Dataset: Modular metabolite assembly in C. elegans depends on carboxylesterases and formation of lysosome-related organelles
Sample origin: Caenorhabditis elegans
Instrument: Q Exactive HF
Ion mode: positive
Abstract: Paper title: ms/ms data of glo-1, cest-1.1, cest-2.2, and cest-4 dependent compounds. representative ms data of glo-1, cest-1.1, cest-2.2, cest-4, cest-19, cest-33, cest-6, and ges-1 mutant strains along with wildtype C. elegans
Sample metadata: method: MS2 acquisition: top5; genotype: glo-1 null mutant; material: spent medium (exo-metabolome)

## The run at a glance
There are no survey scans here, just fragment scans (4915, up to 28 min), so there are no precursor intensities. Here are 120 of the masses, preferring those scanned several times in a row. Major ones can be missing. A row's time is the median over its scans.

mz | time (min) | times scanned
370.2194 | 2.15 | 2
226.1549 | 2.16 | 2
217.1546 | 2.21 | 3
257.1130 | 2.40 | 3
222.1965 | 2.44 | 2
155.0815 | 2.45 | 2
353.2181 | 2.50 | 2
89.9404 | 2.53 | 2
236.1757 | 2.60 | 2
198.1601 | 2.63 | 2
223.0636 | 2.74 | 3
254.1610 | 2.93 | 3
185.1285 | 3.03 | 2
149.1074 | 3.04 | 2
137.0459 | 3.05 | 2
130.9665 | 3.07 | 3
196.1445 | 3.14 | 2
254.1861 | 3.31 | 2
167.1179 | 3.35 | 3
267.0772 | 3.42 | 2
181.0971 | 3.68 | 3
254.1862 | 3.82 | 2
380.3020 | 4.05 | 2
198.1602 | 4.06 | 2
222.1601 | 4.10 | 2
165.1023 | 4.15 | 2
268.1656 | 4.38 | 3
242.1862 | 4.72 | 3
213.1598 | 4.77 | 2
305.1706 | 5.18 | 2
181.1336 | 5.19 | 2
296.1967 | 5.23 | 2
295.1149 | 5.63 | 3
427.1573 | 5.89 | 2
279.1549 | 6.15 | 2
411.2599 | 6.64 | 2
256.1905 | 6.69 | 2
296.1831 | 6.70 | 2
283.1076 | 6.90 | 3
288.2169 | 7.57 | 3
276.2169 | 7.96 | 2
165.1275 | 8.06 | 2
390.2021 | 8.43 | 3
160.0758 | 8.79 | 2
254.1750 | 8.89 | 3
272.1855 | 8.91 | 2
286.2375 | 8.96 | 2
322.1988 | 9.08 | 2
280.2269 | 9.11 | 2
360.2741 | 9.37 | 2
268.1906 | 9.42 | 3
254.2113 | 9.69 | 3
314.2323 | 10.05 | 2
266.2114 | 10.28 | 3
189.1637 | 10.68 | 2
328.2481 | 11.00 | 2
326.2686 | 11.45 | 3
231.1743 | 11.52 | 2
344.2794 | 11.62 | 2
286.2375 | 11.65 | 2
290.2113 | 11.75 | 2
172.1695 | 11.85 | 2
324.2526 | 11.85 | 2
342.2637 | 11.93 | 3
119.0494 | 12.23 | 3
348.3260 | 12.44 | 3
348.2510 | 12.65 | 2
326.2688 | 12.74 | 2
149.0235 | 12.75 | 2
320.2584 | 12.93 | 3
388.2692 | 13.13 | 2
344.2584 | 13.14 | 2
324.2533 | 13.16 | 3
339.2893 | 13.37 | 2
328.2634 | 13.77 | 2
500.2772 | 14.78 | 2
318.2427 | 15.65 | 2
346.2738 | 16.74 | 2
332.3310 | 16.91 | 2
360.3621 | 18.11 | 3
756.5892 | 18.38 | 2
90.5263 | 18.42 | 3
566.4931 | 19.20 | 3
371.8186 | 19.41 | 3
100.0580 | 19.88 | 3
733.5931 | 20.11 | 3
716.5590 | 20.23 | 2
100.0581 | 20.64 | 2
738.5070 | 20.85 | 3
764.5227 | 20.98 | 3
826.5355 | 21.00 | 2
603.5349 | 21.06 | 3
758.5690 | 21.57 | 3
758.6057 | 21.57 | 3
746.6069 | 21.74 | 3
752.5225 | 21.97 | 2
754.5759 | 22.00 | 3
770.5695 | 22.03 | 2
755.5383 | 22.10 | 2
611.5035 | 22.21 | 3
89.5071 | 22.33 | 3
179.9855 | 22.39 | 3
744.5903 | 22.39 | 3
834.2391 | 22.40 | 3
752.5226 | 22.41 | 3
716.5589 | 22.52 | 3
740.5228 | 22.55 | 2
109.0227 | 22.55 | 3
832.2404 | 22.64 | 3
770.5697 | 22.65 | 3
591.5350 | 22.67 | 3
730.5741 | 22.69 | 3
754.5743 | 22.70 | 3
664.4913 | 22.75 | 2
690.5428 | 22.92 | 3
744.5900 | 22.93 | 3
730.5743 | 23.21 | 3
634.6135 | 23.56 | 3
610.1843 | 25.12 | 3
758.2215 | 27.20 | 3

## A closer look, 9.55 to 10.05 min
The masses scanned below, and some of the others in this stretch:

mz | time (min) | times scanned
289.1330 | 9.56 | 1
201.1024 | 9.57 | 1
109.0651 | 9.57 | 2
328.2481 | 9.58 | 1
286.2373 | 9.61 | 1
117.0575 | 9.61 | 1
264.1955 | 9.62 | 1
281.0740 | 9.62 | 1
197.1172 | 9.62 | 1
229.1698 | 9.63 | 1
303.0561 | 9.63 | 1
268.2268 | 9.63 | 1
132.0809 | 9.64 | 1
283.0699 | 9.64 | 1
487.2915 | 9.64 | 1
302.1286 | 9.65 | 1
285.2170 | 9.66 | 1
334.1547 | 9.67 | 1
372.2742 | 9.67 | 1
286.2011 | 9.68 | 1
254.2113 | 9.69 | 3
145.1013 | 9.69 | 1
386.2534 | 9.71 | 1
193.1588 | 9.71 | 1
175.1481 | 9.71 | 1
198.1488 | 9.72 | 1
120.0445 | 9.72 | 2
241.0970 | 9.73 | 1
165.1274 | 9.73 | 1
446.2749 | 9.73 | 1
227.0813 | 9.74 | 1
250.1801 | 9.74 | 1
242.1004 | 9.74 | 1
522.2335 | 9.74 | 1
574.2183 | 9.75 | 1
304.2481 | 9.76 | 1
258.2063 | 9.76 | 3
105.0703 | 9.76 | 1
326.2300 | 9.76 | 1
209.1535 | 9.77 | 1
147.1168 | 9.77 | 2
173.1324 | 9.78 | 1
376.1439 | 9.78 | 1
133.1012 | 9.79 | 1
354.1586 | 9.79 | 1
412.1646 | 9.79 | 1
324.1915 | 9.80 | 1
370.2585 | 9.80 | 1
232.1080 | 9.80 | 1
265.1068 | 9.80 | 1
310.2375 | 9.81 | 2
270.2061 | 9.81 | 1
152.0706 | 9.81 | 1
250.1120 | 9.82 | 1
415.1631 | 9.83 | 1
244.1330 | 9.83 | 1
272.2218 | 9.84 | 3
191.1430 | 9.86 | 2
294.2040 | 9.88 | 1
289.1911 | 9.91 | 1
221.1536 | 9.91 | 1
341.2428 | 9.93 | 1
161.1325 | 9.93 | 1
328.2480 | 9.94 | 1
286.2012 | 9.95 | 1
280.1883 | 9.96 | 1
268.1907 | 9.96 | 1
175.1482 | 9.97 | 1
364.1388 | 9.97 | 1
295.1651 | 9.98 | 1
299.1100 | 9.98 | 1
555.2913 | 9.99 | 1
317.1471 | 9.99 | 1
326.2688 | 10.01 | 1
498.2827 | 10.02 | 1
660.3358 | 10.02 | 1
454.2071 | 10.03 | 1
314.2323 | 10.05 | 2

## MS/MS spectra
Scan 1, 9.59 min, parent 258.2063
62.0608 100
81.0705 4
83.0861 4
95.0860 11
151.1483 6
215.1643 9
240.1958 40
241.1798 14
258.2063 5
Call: C14H28NO3+; most likely C14H27NO3 as [M+H]+. No structure assigned. Likely class: Organonitrogen compounds.
Structure candidates for C14H27NO3 [M+H]+, most likely first: 15% CCC(=O)CCCCCCCCC(=O)NCCO (in silico); 4% CC(=O)CCCCCCCCCC(=O)NCCO (in silico); 81% other
Assigned peaks: 62.0608 C2H8NO+ (C12H20O2 lost); 81.0705 C6H9+ (C8H19NO3 lost); 83.0861 C6H11+ (C8H17NO3 lost); 95.0860 C7H11+ (C7H17NO3 lost); 151.1483 C11H19+ (C3H9NO3 lost); 215.1643 C12H23O3+ (C2H5N lost); 258.2063 C14H28NO3+ precursor

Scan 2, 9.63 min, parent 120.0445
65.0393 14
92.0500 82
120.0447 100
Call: Composition C7H6NO+; not identified further.
Assigned peaks: 65.0393 C5H5+ (C2HNO lost); 92.0500 C6H6N+ (CO lost); 120.0447 C7H6NO+ precursor

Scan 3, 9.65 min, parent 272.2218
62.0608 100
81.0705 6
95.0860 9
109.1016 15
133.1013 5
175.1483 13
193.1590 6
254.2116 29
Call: C15H30NO3+; most likely C15H29NO3 as [M+H]+. No structure assigned.
Structure candidates for C15H29NO3 [M+H]+, most likely first: 14% CC(=O)CCCCCCCCCCC(=O)NCCO (in silico); 86% other
Assigned peaks: 62.0608 C2H8NO+; 81.0705 C6H9+ (C9H21NO3 lost); 95.0860 C7H11+ (C8H19NO3 lost); 109.1016 C8H13+ (C7H17NO3 lost); 133.1013 C10H13+; 175.1483 C13H19+; 193.1590 C13H21O+; 254.2116 C15H28NO2+ (H2O lost)

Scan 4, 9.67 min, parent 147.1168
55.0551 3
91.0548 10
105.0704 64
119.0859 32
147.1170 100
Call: Composition C11H15+; not identified further.
Assigned peaks: 55.0551 C4H7+ (C7H8 lost); 91.0548 C7H7+ (C4H8 lost); 105.0704 C8H9+ (C3H6 lost); 119.0859 C9H11+ (C2H4 lost); 147.1170 C11H15+ precursor

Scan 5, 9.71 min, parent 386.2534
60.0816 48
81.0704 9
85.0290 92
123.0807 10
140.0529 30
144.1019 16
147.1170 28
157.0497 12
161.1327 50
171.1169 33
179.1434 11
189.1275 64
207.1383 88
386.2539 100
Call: Fragments are those of a acylcarnitine. Mass fits CAR 13:2;O2, C20H35NO6, as [M+H]+.
Assigned peaks: 60.0816 C3H10N+; 81.0704 C6H9+; 85.0290 C4H5O2+; 123.0807 C8H11O+; 144.1019 C7H14NO2+; 147.1170 C11H15+; 157.0497 C7H9O4+; 161.1327 C12H17+; 171.1169 C13H15+; 179.1434 C12H19O+; 189.1275 C13H17O+; 207.1383 C13H19O2+ (C7H17NO4 lost); 386.2539 C20H36NO6+ precursor

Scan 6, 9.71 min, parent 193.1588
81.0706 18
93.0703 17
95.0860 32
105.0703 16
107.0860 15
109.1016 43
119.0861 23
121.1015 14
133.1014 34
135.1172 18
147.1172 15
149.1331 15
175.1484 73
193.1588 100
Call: Composition C13H21O+; not identified further.
Assigned peaks: 81.0706 C6H9+ (C7H12O lost); 93.0703 C7H9+ (C6H12O lost); 95.0860 C7H11+ (C6H10O lost); 105.0703 C8H9+ (C5H12O lost); 107.0860 C8H11+ (C5H10O lost); 109.1016 C8H13+ (C5H8O lost); 119.0861 C9H11+ (C4H10O lost); 121.1015 C9H13+ (C4H8O lost); 133.1014 C10H13+ (C3H8O lost); 135.1172 C10H15+ (C3H6O lost); 147.1172 C11H15+ (C2H6O lost); 149.1331 C11H17+ (C2H4O lost); 175.1484 C13H19+ (H2O lost); 193.1588 C13H21O+ precursor

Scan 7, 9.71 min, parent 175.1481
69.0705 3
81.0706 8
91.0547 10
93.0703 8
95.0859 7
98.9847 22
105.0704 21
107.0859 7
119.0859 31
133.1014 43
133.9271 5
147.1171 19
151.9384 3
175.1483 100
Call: Composition C13H19+; not identified further.
Structure candidates for C13H20O [M+H-H2O]+, most likely first: 10% Ionone, CC(=O)C=CC1C(C)=CCCC1(C)C; 6% 2,4,7-Tridecatrienal, CCCCCC=CCC=CC=CC=O; 4% CCC=CC=CC=CC=CC(O)CC (in silico); 4% 6-prop-1-en-2-yl-2,3,4,4a,5,6,7,8-octahydronaphthalen-2-ol, C=C(C)C1CCC2=CC(O)CCC2C1; 3% C=CC=CCC(O)C=CC=CCCC (in silico); 73% other
Assigned peaks: 69.0705 C5H9+ (C8H10 lost); 81.0706 C6H9+ (C7H10 lost); 91.0547 C7H7+ (C6H12 lost); 93.0703 C7H9+ (C6H10 lost); 95.0859 C7H11+ (C6H8 lost); 105.0704 C8H9+ (C5H10 lost); 107.0859 C8H11+ (C5H8 lost); 119.0859 C9H11+ (C4H8 lost); 133.1014 C10H13+ (C3H6 lost); 147.1171 C11H15+ (C2H4 lost); 175.1483 C13H19+ precursor

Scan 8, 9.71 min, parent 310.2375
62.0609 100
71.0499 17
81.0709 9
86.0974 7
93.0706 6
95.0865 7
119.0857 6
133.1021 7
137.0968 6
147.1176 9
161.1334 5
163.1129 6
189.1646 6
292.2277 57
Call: Composition C18H32NO3+; not identified further.
Assigned peaks: 62.0609 C2H8NO+; 71.0499 C4H7O+; 81.0709 C6H9+; 86.0974 C5H12N+; 93.0706 C7H9+; 95.0865 C7H11+; 119.0857 C9H11+ (C9H21NO3 lost); 133.1021 C10H13+ (C8H19NO3 lost); 137.0968 C9H13O+ (C9H19NO2 lost); 147.1176 C11H15+ (C7H17NO3 lost); 161.1334 C12H17+ (C6H15NO3 lost); 163.1129 C11H15O+ (C7H17NO2 lost); 189.1646 C14H21+ (C4H11NO3 lost); 292.2277 C18H30NO2+ (H2O lost)

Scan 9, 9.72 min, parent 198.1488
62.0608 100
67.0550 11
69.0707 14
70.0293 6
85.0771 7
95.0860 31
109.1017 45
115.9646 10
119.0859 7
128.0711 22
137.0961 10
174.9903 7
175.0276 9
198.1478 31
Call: Composition C11H20NO2+; not identified further.
Assigned peaks: 62.0608 C2H8NO+ (C9H12O lost); 67.0550 C5H7+ (C6H13NO2 lost); 69.0707 C5H9+ (C6H11NO2 lost); 70.0293 C3H4NO+ (C8H16O lost); 95.0860 C7H11+ (C4H9NO2 lost); 109.1017 C8H13+ (C3H7NO2 lost); 119.0859 C9H11+; 128.0711 C6H10NO2+ (C5H10 lost); 137.0961 C9H13O+ (C2H7NO lost); 198.1478 C11H20NO2+ precursor

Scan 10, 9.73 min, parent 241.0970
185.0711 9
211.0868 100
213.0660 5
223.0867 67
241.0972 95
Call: C14H13N2O2+; most likely C14H12N2O2 as [M+H]+. No structure assigned.
Structure candidates for C14H12N2O2 [M+H]+, most likely first: 21% 3-hydroxy-1-(9H-pyrido[3,4-b]indol-1-yl)propan-1-one, O=C(CCO)c1nccc2c1[nH]c1ccccc12 (in silico); 79% other
Assigned peaks: 185.0711 C11H9N2O+ (C3H4O lost); 211.0868 C13H11N2O+ (CH2O lost); 213.0660 C12H9N2O2+ (C2H4 lost); 223.0867 C14H11N2O+ (H2O lost); 241.0972 C14H13N2O2+ precursor

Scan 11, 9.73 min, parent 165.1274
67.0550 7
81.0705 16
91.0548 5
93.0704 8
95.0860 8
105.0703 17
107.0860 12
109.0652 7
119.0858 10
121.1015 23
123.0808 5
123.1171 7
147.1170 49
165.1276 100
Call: Composition C11H17O+; not identified further. Likely class: Organooxygen compounds.
Assigned peaks: 67.0550 C5H7+ (C6H10O lost); 81.0705 C6H9+ (C5H8O lost); 91.0548 C7H7+ (C4H10O lost); 93.0704 C7H9+ (C4H8O lost); 95.0860 C7H11+ (C4H6O lost); 105.0703 C8H9+ (C3H8O lost); 107.0860 C8H11+ (C3H6O lost); 109.0652 C7H9O+ (C4H8 lost); 119.0858 C9H11+ (C2H6O lost); 121.1015 C9H13+ (C2H4O lost); 123.0808 C8H11O+ (C3H6 lost); 123.1171 C9H15+ (C2H2O lost); 147.1170 C11H15+ (H2O lost); 165.1276 C11H17O+ precursor

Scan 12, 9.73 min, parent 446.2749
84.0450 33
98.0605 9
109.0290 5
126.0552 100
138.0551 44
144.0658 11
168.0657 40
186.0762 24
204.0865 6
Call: C22H40NO8+; most likely C22H39NO8 as [M+H]+. No structure assigned.
Structure candidates for C22H39NO8 [M+H]+, most likely first: 13% CCCCCCCCCCCC(=O)CC(=O)N(C(C)=O)C1C(O)OC(CO)C(O)C1O (in silico); 87% other
Assigned peaks: 84.0450 C4H6NO+; 98.0605 C5H8NO+; 109.0290 C6H5O2+; 126.0552 C6H8NO2+; 138.0551 C7H8NO2+; 144.0658 C6H10NO3+; 168.0657 C8H10NO3+; 186.0762 C8H12NO4+

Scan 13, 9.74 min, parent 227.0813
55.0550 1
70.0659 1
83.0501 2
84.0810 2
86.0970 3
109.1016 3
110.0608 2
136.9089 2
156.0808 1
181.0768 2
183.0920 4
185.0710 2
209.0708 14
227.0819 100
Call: C13H11N2O2+; most likely C13H10N2O2 as [M+H]+. No structure assigned.

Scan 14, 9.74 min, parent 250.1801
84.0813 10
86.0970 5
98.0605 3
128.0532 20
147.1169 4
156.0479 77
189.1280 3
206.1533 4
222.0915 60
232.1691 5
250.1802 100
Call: Tentative composition C15H24NO2+. Much of the strong signal is not assigned to this ion.

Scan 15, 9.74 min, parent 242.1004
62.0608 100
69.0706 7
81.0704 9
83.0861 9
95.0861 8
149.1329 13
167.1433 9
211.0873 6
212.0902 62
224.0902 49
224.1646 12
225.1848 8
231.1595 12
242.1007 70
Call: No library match. Formula: undetermined. Precursor loses H2O to 224.0902, CH2O to 212.0902. Fragments with one fitting formula: 83.0861 C6H11+, 81.0704 C6H9+, 69.0706 C5H9+.

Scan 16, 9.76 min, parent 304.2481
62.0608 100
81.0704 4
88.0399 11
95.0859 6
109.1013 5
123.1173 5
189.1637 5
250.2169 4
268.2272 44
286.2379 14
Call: C16H34NO4+; most likely C16H33NO4 as [M+H]+. No structure assigned.
Assigned peaks: 62.0608 C2H8NO+; 81.0704 C6H9+; 88.0399 C3H6NO2+; 95.0859 C7H11+; 109.1013 C8H13+; 123.1173 C9H15+; 189.1637 C14H21+; 250.2169 C16H28NO+ (3 H2O lost); 286.2379 C16H32NO3+ (H2O lost)

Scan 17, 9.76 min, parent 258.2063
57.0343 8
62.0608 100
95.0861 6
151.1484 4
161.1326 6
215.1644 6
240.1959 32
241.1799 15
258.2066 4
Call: C14H28NO3+; most likely C14H27NO3 as [M+H]+. No structure assigned. Likely class: Organonitrogen compounds.
Structure candidates for C14H27NO3 [M+H]+, most likely first: 15% CCC(=O)CCCCCCCCC(=O)NCCO (in silico); 4% CC(=O)CCCCCCCCCC(=O)NCCO (in silico); 81% other
Assigned peaks: 57.0343 C3H5O+; 62.0608 C2H8NO+ (C12H20O2 lost); 95.0861 C7H11+ (C7H17NO3 lost); 151.1484 C11H19+ (C3H9NO3 lost); 161.1326 C12H17+; 215.1644 C12H23O3+ (C2H5N lost); 240.1959 C14H26NO2+ (H2O lost); 241.1799 C14H25O3+ (NH3 lost); 258.2066 C14H28NO3+ precursor

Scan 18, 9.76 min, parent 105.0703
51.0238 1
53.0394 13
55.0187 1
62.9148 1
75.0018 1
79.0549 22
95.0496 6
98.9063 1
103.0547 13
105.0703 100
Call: Composition C8H9+; not identified further.
Assigned peaks: 51.0238 C4H3+ (C4H6 lost); 53.0394 C4H5+ (C4H4 lost); 79.0549 C6H7+ (C2H2 lost); 105.0703 C8H9+ precursor

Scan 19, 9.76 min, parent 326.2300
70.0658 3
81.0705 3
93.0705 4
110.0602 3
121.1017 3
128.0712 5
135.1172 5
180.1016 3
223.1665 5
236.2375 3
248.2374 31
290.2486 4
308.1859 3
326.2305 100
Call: Appears at about the same time as scan 16, and the two masses fit one molecule, C16H33NO4, as [M+H]+ there and [M+Na]+ here. So this ion is probably C16H33NNaO4+.

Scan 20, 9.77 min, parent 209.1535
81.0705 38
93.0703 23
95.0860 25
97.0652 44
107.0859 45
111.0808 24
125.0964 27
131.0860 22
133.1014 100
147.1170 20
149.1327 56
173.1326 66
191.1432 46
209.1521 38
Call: Composition C13H21O2+; not identified further.
Assigned peaks: 81.0705 C6H9+ (C7H12O2 lost); 93.0703 C7H9+ (C6H12O2 lost); 95.0860 C7H11+ (C6H10O2 lost); 97.0652 C6H9O+ (C7H12O lost); 107.0859 C8H11+ (C5H10O2 lost); 111.0808 C7H11O+ (C6H10O lost); 125.0964 C8H13O+ (C5H8O lost); 131.0860 C10H11+; 133.1014 C10H13+ (C3H8O2 lost); 147.1170 C11H15+ (C2H6O2 lost); 149.1327 C11H17+ (C2H4O2 lost); 173.1326 C13H17+ (2 H2O lost); 191.1432 C13H19O+ (H2O lost); 209.1521 C13H21O2+ precursor

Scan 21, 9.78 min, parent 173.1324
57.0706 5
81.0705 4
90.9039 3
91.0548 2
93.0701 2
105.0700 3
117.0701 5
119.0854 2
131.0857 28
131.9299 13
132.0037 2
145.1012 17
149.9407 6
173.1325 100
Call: Composition C13H17+; not identified further.
Assigned peaks: 57.0706 C4H9+ (C9H8 lost); 81.0705 C6H9+ (C7H8 lost); 91.0548 C7H7+ (C6H10 lost); 93.0701 C7H9+ (C6H8 lost); 105.0700 C8H9+ (C5H8 lost); 117.0701 C9H9+ (C4H8 lost); 119.0854 C9H11+ (C4H6 lost); 131.0857 C10H11+ (C3H6 lost); 145.1012 C11H13+ (C2H4 lost); 173.1325 C13H17+ precursor

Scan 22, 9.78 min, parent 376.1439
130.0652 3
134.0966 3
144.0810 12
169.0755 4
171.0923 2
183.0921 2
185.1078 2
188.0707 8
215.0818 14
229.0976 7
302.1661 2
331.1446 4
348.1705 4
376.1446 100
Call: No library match. Formula: undetermined. Fragments with one fitting formula: 171.0923 C11H11N2+, 144.0810 C10H10N+, 134.0966 C9H12N+, 130.0652 C9H8N+. Often a marker: 130.0652 (indole methylene); isomers are possible.

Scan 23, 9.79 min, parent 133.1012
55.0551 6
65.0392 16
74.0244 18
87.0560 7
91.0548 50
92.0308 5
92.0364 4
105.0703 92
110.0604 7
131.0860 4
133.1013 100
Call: Composition C10H13+; not identified further.
Assigned peaks: 55.0551 C4H7+ (C6H6 lost); 65.0392 C5H5+ (C5H8 lost); 91.0548 C7H7+ (C3H6 lost); 105.0703 C8H9+ (C2H4 lost); 133.1013 C10H13+ precursor

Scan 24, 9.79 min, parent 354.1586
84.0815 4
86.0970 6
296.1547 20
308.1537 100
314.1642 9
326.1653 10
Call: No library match. Tentative formulas, best first: C14H28NO7S+, score 0.30. Precursor loses CO to 326.1653, CH2O2 to 308.1537. Fragments with one fitting formula: 86.0970 C5H12N+.

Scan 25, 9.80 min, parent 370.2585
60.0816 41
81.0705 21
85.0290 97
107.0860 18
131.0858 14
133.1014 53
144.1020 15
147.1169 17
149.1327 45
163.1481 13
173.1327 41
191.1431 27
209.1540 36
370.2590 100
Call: [M+H]+ of CAR 13:2;O, C20H35NO5 (rule-based lipid annotation). Only the carbons, unsaturation and extra oxygens of the chain are known.
Assigned peaks: 60.0816 C3H10N+; 81.0705 C6H9+; 85.0290 C4H5O2+; 107.0860 C8H11+; 131.0858 C10H11+; 133.1014 C10H13+; 144.1020 C7H14NO2+; 147.1169 C11H15+; 149.1327 C11H17+; 163.1481 C12H19+; 173.1327 C13H17+; 191.1431 C13H19O+ (C7H17NO4 lost); 209.1540 C13H21O2+ (C7H15NO3 lost); 370.2590 C20H36NO5+ precursor

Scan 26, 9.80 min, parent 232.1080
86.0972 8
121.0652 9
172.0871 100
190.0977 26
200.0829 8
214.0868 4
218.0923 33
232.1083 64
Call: C12H14N3O2+; most likely C12H13N3O2 as [M+H]+. No structure assigned.
Assigned peaks: 121.0652 C8H9O+ (C4H5N3O lost); 172.0871 C10H10N3+ (C2H4O2 lost); 190.0977 C10H12N3O+ (C2H2O lost); 200.0829 C11H10N3O+ (CH4O lost); 218.0923 C11H12N3O2+ (CH2 lost); 232.1083 C12H14N3O2+ precursor

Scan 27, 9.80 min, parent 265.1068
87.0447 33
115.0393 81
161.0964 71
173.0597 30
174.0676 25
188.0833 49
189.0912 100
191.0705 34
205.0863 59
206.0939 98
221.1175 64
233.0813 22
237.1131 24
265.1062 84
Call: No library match. Formula: undetermined. Precursor loses CO to 237.1131, CH4O to 233.0813, CO2 to 221.1175, C2H4O2 to 205.0863. Fragments with one fitting formula: 161.0964 C11H13O+, 115.0393 C5H7O3+, 87.0447 C4H7O2+.

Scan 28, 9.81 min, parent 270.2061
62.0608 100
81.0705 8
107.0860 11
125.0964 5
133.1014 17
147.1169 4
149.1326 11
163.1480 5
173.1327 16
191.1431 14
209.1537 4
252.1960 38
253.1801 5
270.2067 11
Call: A weak lead: NAE 13:2;O, C15H27NO3, [M+H]+.
Assigned peaks: 62.0608 C2H8NO+; 81.0705 C6H9+ (C9H19NO3 lost); 107.0860 C8H11+ (C7H17NO3 lost); 125.0964 C8H13O+ (C7H15NO2 lost); 133.1014 C10H13+; 147.1169 C11H15+; 149.1326 C11H17+ (C4H11NO3 lost); 163.1480 C12H19+ (C3H9NO3 lost); 173.1327 C13H17+; 191.1431 C13H19O+; 209.1537 C13H21O2+ (C2H7NO lost); 252.1960 C15H26NO2+ (H2O lost); 253.1801 C15H25O3+ (NH3 lost); 270.2067 C15H28NO3+ precursor

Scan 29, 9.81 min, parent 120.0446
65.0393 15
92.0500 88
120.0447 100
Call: Likely 2-Aminobenzoic acid, Nc1ccccc1C(=O)O or a close isomer (C7H7NO2, [M+H-H2O]+).
Structure candidates for C7H7NO2 [M+H-H2O]+, most likely first: 23% 2-Aminobenzoic acid, Nc1ccccc1C(=O)O; 77% other
Assigned peaks: 65.0393 C5H5+ (C2HNO lost); 92.0500 C6H6N+ (CO lost); 120.0447 C7H6NO+ precursor

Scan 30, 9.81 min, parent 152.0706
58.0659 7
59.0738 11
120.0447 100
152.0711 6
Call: C8H10NO2+; most likely C8H9NO2 as [M+H]+. No structure assigned.
Structure candidates for C8H9NO2 [M+H]+, most likely first: 16% Methyl anthranilate, COC(=O)c1ccccc1N; 5% Methyl 4-aminobenzoate, COC(=O)c1ccc(N)cc1; 79% other
Assigned peaks: 120.0447 C7H6NO+ (CH4O lost); 152.0711 C8H10NO2+ precursor

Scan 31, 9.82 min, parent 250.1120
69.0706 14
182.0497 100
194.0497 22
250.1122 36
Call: C11H16N5S+; most likely C11H15N5S as [M+H]+. No structure assigned.
Structure candidates for C11H15N5S [M+H]+, most likely first: 37% N-(3-methylbut-2-enyl)-2-methylsulfanyl-7H-purin-6-amine, CSc1nc(NCC=C(C)C)c2[nH]cnc2n1; 63% other
Assigned peaks: 69.0706 C5H9+ (C6H7N5S lost); 182.0497 C6H8N5S+ (C5H8 lost); 194.0497 C7H8N5S+ (C4H8 lost); 250.1122 C11H16N5S+ precursor

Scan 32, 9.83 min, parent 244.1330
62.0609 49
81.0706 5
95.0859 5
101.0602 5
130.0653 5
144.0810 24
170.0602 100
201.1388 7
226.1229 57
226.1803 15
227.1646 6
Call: C15H18NO2+; most likely C15H17NO2 as [M+H]+. No structure assigned.
Assigned peaks: 62.0609 C2H8NO+ (C13H10O lost); 81.0706 C6H9+ (C9H9NO2 lost); 95.0859 C7H11+ (C8H7NO2 lost); 101.0602 C5H9O2+ (C10H9N lost); 130.0653 C9H8N+ (C6H10O2 lost); 144.0810 C10H10N+ (C5H8O2 lost); 170.0602 C11H8NO+ (C4H10O lost); 226.1229 C15H16NO+ (H2O lost)

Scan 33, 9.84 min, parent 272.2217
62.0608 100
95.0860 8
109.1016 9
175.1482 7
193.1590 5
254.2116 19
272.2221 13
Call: C15H30NO3+; most likely C15H29NO3 as [M+H]+. No structure assigned.
Structure candidates for C15H29NO3 [M+H]+, most likely first: 14% CC(=O)CCCCCCCCCCC(=O)NCCO (in silico); 86% other
Assigned peaks: 62.0608 C2H8NO+; 95.0860 C7H11+ (C8H19NO3 lost); 109.1016 C8H13+ (C7H17NO3 lost); 175.1482 C13H19+; 193.1590 C13H21O+; 254.2116 C15H28NO2+ (H2O lost); 272.2221 C15H30NO3+ precursor

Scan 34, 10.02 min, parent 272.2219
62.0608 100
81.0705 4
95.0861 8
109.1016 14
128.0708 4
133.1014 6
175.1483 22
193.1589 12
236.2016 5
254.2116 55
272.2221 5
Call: C15H30NO3+; most likely C15H29NO3 as [M+H]+. No structure assigned.
Structure candidates for C15H29NO3 [M+H]+, most likely first: 14% CC(=O)CCCCCCCCCCC(=O)NCCO (in silico); 86% other
Assigned peaks: 62.0608 C2H8NO+; 81.0705 C6H9+ (C9H21NO3 lost); 95.0861 C7H11+ (C8H19NO3 lost); 109.1016 C8H13+ (C7H17NO3 lost); 128.0708 C6H10NO2+ (C9H20O lost); 133.1014 C10H13+; 175.1483 C13H19+; 193.1589 C13H21O+; 236.2016 C15H26NO+ (2 H2O lost); 254.2116 C15H28NO2+ (H2O lost); 272.2221 C15H30NO3+ precursor

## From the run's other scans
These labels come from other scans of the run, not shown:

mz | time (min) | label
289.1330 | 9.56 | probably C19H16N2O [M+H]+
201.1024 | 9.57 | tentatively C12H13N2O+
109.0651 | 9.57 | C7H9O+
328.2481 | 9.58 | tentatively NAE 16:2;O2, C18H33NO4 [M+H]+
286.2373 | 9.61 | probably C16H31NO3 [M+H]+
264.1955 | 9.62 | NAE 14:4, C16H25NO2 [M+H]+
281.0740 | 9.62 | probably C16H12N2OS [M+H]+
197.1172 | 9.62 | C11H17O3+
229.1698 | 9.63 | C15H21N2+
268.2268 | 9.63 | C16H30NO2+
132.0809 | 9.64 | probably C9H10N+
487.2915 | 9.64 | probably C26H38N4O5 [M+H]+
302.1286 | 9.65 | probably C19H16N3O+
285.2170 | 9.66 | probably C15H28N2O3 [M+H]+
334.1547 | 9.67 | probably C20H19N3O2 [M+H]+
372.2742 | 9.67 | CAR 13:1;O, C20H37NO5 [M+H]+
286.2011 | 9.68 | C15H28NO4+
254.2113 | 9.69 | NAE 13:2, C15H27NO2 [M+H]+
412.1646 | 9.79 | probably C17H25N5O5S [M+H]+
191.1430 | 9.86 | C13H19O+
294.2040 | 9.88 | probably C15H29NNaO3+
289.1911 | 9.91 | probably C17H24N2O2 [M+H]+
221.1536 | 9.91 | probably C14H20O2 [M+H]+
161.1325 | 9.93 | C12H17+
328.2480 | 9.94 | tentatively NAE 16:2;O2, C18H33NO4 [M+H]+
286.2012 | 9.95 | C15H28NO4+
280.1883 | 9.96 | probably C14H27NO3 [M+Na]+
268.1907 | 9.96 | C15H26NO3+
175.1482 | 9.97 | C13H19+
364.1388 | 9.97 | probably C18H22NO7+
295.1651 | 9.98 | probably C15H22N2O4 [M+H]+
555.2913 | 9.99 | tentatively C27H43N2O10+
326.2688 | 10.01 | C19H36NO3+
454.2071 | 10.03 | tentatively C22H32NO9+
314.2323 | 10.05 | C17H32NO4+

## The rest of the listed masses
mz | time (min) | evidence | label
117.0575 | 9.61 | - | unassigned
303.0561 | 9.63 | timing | probably [M+Na]+ of the molecule that gives 281.0740 (C16H12N2OS)
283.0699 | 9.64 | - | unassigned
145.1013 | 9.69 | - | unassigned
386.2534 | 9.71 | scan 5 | CAR 13:2;O2, C20H35NO6 [M+H]+
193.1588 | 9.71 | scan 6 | C13H21O+
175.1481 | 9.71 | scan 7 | C13H19+
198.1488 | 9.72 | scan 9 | C11H20NO2+
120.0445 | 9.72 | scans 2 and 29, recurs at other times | likely 2-Aminobenzoic acid or an isomer, C7H7NO2 [M+H-H2O]+ (perhaps background, or a peak's tail)
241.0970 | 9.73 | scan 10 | probably C14H12N2O2 [M+H]+
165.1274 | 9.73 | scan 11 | C11H17O+
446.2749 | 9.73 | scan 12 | probably C22H39NO8 [M+H]+
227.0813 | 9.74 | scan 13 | probably C13H10N2O2 [M+H]+
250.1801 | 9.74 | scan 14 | tentatively C15H24NO2+ (the spectrum may be mixed)
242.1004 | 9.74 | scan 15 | unassigned
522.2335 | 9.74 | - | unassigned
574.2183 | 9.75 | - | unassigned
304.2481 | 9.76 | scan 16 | probably C16H33NO4 [M+H]+
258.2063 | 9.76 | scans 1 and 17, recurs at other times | probably C14H27NO3 [M+H]+ (perhaps background, or a peak's tail)
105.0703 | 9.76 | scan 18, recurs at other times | C8H9+ (perhaps background, or a peak's tail)
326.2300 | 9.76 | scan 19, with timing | probably [M+Na]+ of the molecule that gives 304.2481 (C16H33NO4)
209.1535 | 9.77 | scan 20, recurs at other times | C13H21O2+ (perhaps background, or a peak's tail)
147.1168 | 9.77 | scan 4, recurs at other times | C11H15+ (perhaps background, or a peak's tail)
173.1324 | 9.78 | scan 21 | C13H17+
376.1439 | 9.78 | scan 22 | unassigned
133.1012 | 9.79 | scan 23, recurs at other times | C10H13+ (perhaps background, or a peak's tail)
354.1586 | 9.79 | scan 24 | unassigned
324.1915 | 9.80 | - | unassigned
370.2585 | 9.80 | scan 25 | CAR 13:2;O, C20H35NO5 [M+H]+
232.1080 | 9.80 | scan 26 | probably C12H13N3O2 [M+H]+
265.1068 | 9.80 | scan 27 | unassigned
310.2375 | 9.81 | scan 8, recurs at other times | C18H32NO3+ (perhaps background, or a peak's tail)
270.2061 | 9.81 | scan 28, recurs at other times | tentatively NAE 13:2;O, C15H27NO3 [M+H]+ (perhaps background, or a peak's tail)
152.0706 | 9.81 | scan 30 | probably C8H9NO2 [M+H]+
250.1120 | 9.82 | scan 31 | probably C11H15N5S [M+H]+
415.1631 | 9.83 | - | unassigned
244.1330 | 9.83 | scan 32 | probably C15H17NO2 [M+H]+
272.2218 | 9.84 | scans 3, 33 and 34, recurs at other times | probably C15H29NO3 [M+H]+ (perhaps background, or a peak's tail)
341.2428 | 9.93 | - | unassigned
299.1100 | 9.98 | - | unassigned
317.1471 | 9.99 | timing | probably [M+Na]+ of the molecule that gives 295.1651 (C15H22N2O4)
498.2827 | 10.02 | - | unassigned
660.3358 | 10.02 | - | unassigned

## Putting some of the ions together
- At 9.62 min, 2 masses probably come from one molecule, C16H12N2OS: 281.0740 [M+H]+ and 303.0561 [M+Na]+.
- At 9.76 min, 2 masses probably come from one molecule, C16H33NO4: 304.2481 [M+H]+ and 326.2300 [M+Na]+.
- At 9.98 min, 2 masses probably come from one molecule, C15H22N2O4: 295.1651 [M+H]+ and 317.1471 [M+Na]+.